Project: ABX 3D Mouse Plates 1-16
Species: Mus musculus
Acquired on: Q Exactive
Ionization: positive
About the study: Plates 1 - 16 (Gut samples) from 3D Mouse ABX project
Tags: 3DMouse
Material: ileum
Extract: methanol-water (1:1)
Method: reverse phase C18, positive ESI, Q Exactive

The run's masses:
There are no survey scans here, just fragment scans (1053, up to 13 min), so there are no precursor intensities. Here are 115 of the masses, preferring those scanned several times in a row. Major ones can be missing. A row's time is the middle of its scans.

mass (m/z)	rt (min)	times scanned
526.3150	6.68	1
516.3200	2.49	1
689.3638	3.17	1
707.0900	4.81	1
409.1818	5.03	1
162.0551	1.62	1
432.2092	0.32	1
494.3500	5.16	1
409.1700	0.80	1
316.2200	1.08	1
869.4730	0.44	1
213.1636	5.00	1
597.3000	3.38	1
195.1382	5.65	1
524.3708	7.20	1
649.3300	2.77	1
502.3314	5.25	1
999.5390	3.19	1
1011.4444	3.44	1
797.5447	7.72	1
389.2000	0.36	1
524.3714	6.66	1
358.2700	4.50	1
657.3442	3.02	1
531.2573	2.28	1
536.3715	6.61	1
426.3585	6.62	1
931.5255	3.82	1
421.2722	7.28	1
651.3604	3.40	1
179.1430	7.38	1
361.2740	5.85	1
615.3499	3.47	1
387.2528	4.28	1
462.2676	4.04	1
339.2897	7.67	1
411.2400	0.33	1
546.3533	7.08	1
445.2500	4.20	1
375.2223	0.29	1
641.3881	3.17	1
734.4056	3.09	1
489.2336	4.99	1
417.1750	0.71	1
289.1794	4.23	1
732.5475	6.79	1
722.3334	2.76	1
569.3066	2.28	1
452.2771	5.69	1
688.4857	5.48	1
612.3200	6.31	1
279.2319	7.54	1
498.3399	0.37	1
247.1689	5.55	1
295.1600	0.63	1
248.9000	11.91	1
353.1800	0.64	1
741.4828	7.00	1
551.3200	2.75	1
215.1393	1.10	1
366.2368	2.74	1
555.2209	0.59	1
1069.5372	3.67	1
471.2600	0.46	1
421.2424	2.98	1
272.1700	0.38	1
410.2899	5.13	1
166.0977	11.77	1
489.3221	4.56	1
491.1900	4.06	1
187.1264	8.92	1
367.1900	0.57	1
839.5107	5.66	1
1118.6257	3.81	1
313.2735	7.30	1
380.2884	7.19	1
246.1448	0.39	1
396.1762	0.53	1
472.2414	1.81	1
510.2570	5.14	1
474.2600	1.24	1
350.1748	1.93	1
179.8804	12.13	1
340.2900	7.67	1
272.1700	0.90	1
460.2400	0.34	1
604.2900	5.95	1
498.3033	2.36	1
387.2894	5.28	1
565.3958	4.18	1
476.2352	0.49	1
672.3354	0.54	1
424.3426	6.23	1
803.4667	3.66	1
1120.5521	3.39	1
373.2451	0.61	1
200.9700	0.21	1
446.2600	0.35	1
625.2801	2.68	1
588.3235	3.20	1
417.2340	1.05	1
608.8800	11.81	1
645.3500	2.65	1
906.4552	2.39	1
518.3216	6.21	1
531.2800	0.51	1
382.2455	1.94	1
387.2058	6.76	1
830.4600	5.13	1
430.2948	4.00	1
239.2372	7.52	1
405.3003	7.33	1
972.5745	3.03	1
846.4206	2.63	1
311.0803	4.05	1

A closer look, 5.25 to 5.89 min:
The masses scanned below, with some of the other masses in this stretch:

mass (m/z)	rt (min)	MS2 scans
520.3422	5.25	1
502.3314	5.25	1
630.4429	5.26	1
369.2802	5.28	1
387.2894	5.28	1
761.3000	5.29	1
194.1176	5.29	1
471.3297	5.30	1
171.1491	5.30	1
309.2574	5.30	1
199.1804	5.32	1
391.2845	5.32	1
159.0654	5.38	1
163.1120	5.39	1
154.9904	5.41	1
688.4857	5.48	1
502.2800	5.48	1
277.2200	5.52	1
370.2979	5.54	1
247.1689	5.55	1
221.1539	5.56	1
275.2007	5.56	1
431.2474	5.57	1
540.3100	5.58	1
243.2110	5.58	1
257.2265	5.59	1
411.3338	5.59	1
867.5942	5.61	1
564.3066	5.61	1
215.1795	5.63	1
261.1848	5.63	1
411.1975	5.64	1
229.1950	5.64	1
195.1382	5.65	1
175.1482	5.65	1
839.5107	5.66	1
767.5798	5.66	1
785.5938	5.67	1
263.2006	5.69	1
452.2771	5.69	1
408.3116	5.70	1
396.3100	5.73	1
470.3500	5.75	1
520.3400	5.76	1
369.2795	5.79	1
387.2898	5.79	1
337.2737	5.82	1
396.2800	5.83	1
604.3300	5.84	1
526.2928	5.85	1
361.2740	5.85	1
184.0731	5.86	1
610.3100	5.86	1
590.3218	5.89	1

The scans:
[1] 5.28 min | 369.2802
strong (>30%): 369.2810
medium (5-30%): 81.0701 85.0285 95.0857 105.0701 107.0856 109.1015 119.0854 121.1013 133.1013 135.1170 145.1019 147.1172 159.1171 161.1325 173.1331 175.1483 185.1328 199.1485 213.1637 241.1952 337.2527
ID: Likely formula C25H40O4 ([M+H-2H2O]+, ion C25H37O2+). Class: Steroids and steroid derivatives.
Fragment ions: 81.0701: C6H9+ | 85.0285: C4H5O2+ | 95.0857: C7H11+ | 105.0701: C8H9+ | 107.0856: C8H11+ | 109.1015: C8H13+ | 119.0854: C9H11+ | 121.1013: C9H13+ | 133.1013: C10H13+ | 135.1170: C10H15+ | 145.1019: C11H13+ | 147.1172: C11H15+ | 159.1171: C12H15+ | 161.1325: C12H17+ | 173.1331: C13H17+ (loss of C12H20O2) | 175.1483: C13H19+ (loss of C12H18O2) | 185.1328: C14H17+ (loss of C11H20O2) | 199.1485: C15H19+ (loss of C10H18O2) | 213.1637: C16H21+ (loss of C9H16O2) | 241.1952: C18H25+ (loss of C7H12O2) | 337.2527: C24H33O+ (loss of CH4O) | 369.2810: C25H37O2+ precursor

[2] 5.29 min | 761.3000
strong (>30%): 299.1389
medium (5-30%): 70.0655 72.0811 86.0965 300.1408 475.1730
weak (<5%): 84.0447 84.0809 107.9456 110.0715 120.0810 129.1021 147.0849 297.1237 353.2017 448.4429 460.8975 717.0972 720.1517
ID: Ion formula probably C39H45N4O12+.
Fragment ions: 70.0655: C4H8N+ | 72.0811: C4H10N+ | 84.0809: C5H10N+ | 86.0965: C5H12N+ | 129.1021: C6H13N2O+ | 299.1389: C17H19N2O3+ | 475.1730: C23H27N2O9+

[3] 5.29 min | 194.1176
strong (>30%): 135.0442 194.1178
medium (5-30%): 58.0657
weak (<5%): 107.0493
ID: [M]+ of C11H16NO2; best candidate, uncertain: (4-carboxyphenyl)methyl-trimethylazanium, C[N+](C)(C)Cc1ccc(C(=O)O)cc1.
Candidates for C11H16NO2 [M]+, with the chance of each: (4-carboxyphenyl)methyl-trimethylazanium, C[N+](C)(C)Cc1ccc(C(=O)O)cc1 0.58 | (3-carboxyphenyl)methyl-trimethylazanium, C[N+](C)(C)Cc1cccc(C(=O)O)c1 0.06 | other 0.36
Fragment ions: 58.0657: C3H8N+ (loss of C8H8O2) | 107.0493: C7H7O+ (loss of C4H9NO) | 135.0442: C8H7O2+ (loss of C3H9N) | 194.1178: C11H16NO2+ precursor

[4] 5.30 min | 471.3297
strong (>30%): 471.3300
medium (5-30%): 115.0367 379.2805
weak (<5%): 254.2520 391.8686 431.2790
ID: Likely formula C24H48O7 ([M+Na]+, ion C24H48NaO7+).
Fragment ions: 115.0367: C3H8NaO3+ | 471.3300: C24H48NaO7+ precursor

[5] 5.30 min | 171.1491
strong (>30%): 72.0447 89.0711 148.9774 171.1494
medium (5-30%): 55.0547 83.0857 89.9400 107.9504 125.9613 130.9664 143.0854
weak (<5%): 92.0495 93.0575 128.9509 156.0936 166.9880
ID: Likely formula C9H18N2O ([M+H]+, ion C9H19N2O+).
Candidates for C9H18N2O [M+H]+, with the chance of each: 3-Cyclohexyl-1,1-dimethylurea, CN(C)C(=O)NC1CCCCC1 0.28 | other 0.72
Fragment ions: 55.0547: C4H7+ (loss of C5H12N2O) | 72.0447: C3H6NO+ (loss of C6H13N) | 83.0857: C6H11+ (loss of C3H8N2O) | 89.0711: C3H9N2O+ (loss of C6H10) | 171.1494: C9H19N2O+ precursor

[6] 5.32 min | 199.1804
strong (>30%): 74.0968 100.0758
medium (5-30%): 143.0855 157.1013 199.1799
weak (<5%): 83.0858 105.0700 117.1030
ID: Tentatively 3-cyclohexyl-1,1-diethylurea, CCN(CC)C(=O)NC1CCCCC1 or a related isomer (C11H22N2O, [M+H]+).
Candidates for C11H22N2O [M+H]+, with the chance of each: 3-cyclohexyl-1,1-diethylurea, CCN(CC)C(=O)NC1CCCCC1 0.27 | other 0.73
Fragment ions: 74.0968: C4H12N+ (loss of C7H11NO) | 83.0858: C6H11+ (loss of C5H12N2O) | 100.0758: C5H10NO+ (loss of C6H13N) | 199.1799: C11H23N2O+ precursor

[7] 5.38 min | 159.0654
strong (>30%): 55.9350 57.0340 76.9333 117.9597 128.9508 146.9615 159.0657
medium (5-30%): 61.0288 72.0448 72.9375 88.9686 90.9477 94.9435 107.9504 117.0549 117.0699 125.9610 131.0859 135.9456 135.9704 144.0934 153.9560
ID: Likely formula C7H10O4 ([M+H]+, ion C7H11O4+).

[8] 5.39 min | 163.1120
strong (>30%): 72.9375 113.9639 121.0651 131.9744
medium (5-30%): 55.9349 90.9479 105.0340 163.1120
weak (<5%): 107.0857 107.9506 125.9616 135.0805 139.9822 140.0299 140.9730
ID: Likely inorganic or metal-containing ion.

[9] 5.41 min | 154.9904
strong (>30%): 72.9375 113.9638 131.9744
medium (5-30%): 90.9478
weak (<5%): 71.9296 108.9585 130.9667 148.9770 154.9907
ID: Likely inorganic or metal-containing ion.

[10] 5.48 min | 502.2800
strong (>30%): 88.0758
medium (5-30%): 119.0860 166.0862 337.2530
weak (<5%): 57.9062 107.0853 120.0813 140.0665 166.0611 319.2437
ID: Formula candidates: C28H40NO7+, score 0.87. Under C28H40NO7+: peaks explained: 337.2530 C24H33O+, 166.0862 C9H12NO2+, 119.0860 C9H11+, 88.0758 C4H10NO+. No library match.

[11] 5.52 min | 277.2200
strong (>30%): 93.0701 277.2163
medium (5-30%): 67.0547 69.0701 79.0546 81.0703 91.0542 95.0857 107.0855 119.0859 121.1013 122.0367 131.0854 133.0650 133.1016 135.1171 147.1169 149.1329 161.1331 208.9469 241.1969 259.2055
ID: By mass alone: 69.0701 C5H9+, 67.0547 C5H7+. Formula candidates: C15H33O2S+, score 0.17. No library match.

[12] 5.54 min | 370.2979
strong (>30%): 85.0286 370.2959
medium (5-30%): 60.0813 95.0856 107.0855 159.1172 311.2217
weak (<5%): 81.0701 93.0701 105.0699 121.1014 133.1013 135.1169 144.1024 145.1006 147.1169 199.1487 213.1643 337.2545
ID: By mass alone: 159.1172 C12H15+, 107.0855 C8H11+, 95.0856 C7H11+, 85.0286 C4H5O2+, 60.0813 C3H10N+. Commonly read as 85.0286 (the acylcarnitine marker), though other structures fit. No confident formula. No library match.

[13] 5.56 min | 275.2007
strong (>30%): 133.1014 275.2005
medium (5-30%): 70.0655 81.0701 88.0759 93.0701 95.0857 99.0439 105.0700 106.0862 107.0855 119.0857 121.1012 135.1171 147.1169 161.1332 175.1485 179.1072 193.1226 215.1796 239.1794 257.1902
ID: Neutral losses: H2O to 257.1902, 2 H2O to 239.1794, C2H4O2 to 215.1796. By mass alone: 161.1332 C12H17+, 147.1169 C11H15+, 135.1171 C10H15+, 133.1014 C10H13+, 121.1012 C9H13+, 119.0857 C9H11+, 107.0855 C8H11+, 105.0700 C8H9+, 99.0439 C5H7O2+, 95.0857 C7H11+, 93.0701 C7H9+, 81.0701 C6H9+, 70.0655 C4H8N+. Commonly read as 70.0655 (proline immonium), though other structures fit. No confident formula. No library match.

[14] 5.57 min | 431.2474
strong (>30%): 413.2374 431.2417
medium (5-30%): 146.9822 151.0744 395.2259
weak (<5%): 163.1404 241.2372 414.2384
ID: Neutral losses: H2O to 413.2374. Formula candidates: C23H35N4O2S+, score 0.18. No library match.

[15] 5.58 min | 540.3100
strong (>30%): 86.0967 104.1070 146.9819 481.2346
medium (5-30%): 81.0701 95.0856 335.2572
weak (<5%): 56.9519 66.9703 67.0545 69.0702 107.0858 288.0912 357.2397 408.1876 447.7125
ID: By mass alone: 104.1070 C5H14NO+, 95.0856 C7H11+, 86.0967 C5H12N+, 81.0701 C6H9+. Commonly read as 104.1070 (choline), 86.0967 (leucine or isoleucine immonium), though other structures fit. No confident formula. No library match.

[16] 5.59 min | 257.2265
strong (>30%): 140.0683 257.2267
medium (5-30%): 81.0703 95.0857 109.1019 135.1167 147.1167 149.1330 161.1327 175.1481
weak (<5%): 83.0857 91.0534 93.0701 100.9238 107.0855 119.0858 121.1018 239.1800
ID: Ion formula C19H29+; adduct and structure open.

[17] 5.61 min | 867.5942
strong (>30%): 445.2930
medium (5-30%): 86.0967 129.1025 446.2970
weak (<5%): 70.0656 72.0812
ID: By mass alone: 129.1025 C6H13N2O+, 86.0967 C5H12N+. No confident formula. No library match.

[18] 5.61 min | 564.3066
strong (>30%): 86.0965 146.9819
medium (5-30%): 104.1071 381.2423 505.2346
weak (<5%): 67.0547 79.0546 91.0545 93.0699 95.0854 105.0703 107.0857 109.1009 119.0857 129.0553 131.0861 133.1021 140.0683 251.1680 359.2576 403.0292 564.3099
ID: Likely the lipid LPC 20:5 (C28H48NO7P, [M+Na]+).
Fragment ions: 67.0547: C5H7+ | 86.0965: C5H12N+ | 93.0699: C7H9+ | 104.1071: C5H14NO+ | 105.0703: C8H9+ | 131.0861: C10H11+ | 146.9819: C2H5NaO4P+ | 381.2423: C25H33O3+ | 505.2346: C25H39NaO7P+ (loss of C3H9N) | 564.3099: C28H48NNaO7P+ precursor

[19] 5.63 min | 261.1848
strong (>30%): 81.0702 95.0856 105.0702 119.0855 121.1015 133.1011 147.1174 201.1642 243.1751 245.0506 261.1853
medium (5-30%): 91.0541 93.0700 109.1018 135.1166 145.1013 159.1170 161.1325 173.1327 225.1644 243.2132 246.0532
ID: Ion formula C17H25O2+; adduct and structure open.
Fragment ions: 81.0702: C6H9+ (loss of C11H16O2) | 91.0541: C7H7+ (loss of C10H18O2) | 93.0700: C7H9+ (loss of C10H16O2) | 95.0856: C7H11+ (loss of C10H14O2) | 105.0702: C8H9+ (loss of C9H16O2) | 109.1018: C8H13+ (loss of C9H12O2) | 119.0855: C9H11+ (loss of C8H14O2) | 121.1015: C9H13+ (loss of C8H12O2) | 133.1011: C10H13+ (loss of C7H12O2) | 135.1166: C10H15+ (loss of C7H10O2) | 145.1013: C11H13+ (loss of C6H12O2) | 147.1174: C11H15+ (loss of C6H10O2) | 159.1170: C12H15+ (loss of C5H10O2) | 161.1325: C12H17+ (loss of C5H8O2) | 173.1327: C13H17+ (loss of C4H8O2) | 201.1642: C15H21+ (loss of C2H4O2) | 225.1644: C17H21+ (loss of 2 H2O) | 243.1751: C17H23O+ (loss of H2O) | 261.1853: C17H25O2+ precursor

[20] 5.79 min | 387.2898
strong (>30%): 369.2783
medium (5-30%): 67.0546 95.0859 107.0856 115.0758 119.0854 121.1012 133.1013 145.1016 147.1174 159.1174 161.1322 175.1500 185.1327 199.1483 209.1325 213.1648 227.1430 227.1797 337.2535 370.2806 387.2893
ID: Ion formula C25H39O3+; adduct and structure open.
Fragment ions: 67.0546: C5H7+ | 95.0859: C7H11+ | 107.0856: C8H11+ | 115.0758: C6H11O2+ | 119.0854: C9H11+ | 121.1012: C9H13+ | 133.1013: C10H13+ | 145.1016: C11H13+ | 147.1174: C11H15+ | 159.1174: C12H15+ | 161.1322: C12H17+ | 185.1327: C14H17+ | 199.1483: C15H19+ (loss of C10H20O3) | 209.1325: C16H17+ | 213.1648: C16H21+ (loss of C9H18O3) | 227.1430: C16H19O+ (loss of C9H20O2) | 227.1797: C17H23+ (loss of C8H16O3) | 337.2535: C24H33O+ | 369.2783: C25H37O2+ (loss of H2O) | 387.2893: C25H39O3+ precursor

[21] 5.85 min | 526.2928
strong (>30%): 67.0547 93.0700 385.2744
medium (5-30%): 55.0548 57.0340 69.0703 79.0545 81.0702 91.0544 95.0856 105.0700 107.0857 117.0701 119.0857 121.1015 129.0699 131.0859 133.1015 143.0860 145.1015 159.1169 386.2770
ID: Fragments are those of a lysophosphatidylethanolamine. Mass fits LPE 22:6, C27H44NO7P, as [M+H]+.
Fragment ions: 55.0548: C4H7+ | 57.0340: C3H5O+ | 67.0547: C5H7+ | 69.0703: C5H9+ | 79.0545: C6H7+ | 81.0702: C6H9+ | 91.0544: C7H7+ | 93.0700: C7H9+ | 95.0856: C7H11+ | 105.0700: C8H9+ | 107.0857: C8H11+ | 117.0701: C9H9+ | 119.0857: C9H11+ | 121.1015: C9H13+ | 129.0699: C10H9+ | 131.0859: C10H11+ | 133.1015: C10H13+ | 143.0860: C11H11+ | 145.1015: C11H13+ | 159.1169: C12H15+ | 385.2744: C25H37O3+ (loss of C2H8NO4P)

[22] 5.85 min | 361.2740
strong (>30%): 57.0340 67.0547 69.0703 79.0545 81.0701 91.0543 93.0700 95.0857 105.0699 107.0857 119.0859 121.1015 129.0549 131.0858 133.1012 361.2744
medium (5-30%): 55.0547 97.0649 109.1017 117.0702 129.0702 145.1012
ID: Ion formula C23H37O3+; adduct and structure open. May be an in-source fragment.
Fragment ions: 55.0547: C4H7+ | 57.0340: C3H5O+ | 67.0547: C5H7+ | 69.0703: C5H9+ | 79.0545: C6H7+ | 81.0701: C6H9+ | 91.0543: C7H7+ | 93.0700: C7H9+ | 95.0857: C7H11+ | 97.0649: C6H9O+ | 105.0699: C8H9+ | 107.0857: C8H11+ | 109.1017: C8H13+ | 117.0702: C9H9+ | 119.0859: C9H11+ | 121.1015: C9H13+ | 129.0549: C6H9O3+ | 129.0702: C10H9+ | 131.0858: C10H11+ | 133.1012: C10H13+ | 145.1012: C11H13+ | 361.2744: C23H37O3+ precursor

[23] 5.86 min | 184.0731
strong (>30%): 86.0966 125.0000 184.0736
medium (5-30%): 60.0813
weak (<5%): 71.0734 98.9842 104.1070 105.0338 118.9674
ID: Ion formula C5H15NO4P+; adduct and structure open.
Fragment ions: 60.0813: C3H10N+ (loss of C2H5O4P) | 86.0966: C5H12N+ (loss of H3PO4) | 98.9842: H4O4P+ (loss of C5H11N) | 125.0000: C2H6O4P+ (loss of C3H9N) | 184.0736: C5H15NO4P+ precursor

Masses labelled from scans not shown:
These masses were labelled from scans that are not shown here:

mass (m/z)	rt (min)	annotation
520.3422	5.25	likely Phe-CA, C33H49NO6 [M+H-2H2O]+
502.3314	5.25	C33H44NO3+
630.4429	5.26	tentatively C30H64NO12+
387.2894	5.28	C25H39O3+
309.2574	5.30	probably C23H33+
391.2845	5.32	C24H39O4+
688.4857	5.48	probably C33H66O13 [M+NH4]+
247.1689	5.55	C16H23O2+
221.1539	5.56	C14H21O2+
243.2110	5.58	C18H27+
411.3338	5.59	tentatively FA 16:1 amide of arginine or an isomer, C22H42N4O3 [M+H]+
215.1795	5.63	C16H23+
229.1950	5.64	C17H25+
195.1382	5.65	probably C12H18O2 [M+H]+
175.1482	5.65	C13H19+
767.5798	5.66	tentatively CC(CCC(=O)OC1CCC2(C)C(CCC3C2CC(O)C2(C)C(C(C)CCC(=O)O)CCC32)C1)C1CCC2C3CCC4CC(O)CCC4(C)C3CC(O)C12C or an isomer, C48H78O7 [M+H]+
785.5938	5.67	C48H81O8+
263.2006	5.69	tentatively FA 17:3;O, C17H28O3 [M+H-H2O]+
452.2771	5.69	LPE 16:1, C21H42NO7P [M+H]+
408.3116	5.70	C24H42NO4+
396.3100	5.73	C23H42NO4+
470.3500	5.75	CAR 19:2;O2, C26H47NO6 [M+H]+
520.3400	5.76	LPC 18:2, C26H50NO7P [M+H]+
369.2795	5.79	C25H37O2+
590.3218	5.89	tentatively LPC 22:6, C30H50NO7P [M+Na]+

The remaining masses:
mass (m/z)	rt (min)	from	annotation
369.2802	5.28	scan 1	probably C25H40O4 [M+H-2H2O]+
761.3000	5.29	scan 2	tentatively C39H45N4O12+
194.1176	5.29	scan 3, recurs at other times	tentatively (4-carboxyphenyl)methyl-trimethylazanium, C11H16NO2 [M]+, usually a lab contaminant (perhaps background, or a peak's tail)
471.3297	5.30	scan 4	probably C24H48O7 [M+Na]+
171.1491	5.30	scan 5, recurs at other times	probably C9H18N2O [M+H]+ (perhaps background, or a peak's tail)
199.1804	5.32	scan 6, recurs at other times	tentatively 3-cyclohexyl-1,1-diethylurea or an isomer, C11H22N2O [M+H]+ (perhaps background, or a peak's tail)
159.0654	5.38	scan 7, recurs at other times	probably C7H10O4 [M+H]+ (perhaps background, or a peak's tail)
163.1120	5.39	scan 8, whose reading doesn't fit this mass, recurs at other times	not assigned (perhaps background, or a peak's tail)
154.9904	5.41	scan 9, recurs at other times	probably an inorganic or metal-containing ion (perhaps background, or a peak's tail)
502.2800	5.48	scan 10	not assigned
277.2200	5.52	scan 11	not assigned
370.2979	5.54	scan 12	not assigned
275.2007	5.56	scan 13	not assigned
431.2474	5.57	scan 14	not assigned
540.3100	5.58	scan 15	not assigned
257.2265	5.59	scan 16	probably C19H29+
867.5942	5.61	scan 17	not assigned
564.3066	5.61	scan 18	likely LPC 20:5, C28H48NO7P [M+Na]+
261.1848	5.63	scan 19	C17H25O2+
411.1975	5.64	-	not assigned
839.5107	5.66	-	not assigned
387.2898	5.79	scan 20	C25H39O3+
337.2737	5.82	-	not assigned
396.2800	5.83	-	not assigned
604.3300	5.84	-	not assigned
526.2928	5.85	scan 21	LPE 22:6, C27H44NO7P [M+H]+
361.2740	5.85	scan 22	C23H37O3+
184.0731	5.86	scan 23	C5H15NO4P+
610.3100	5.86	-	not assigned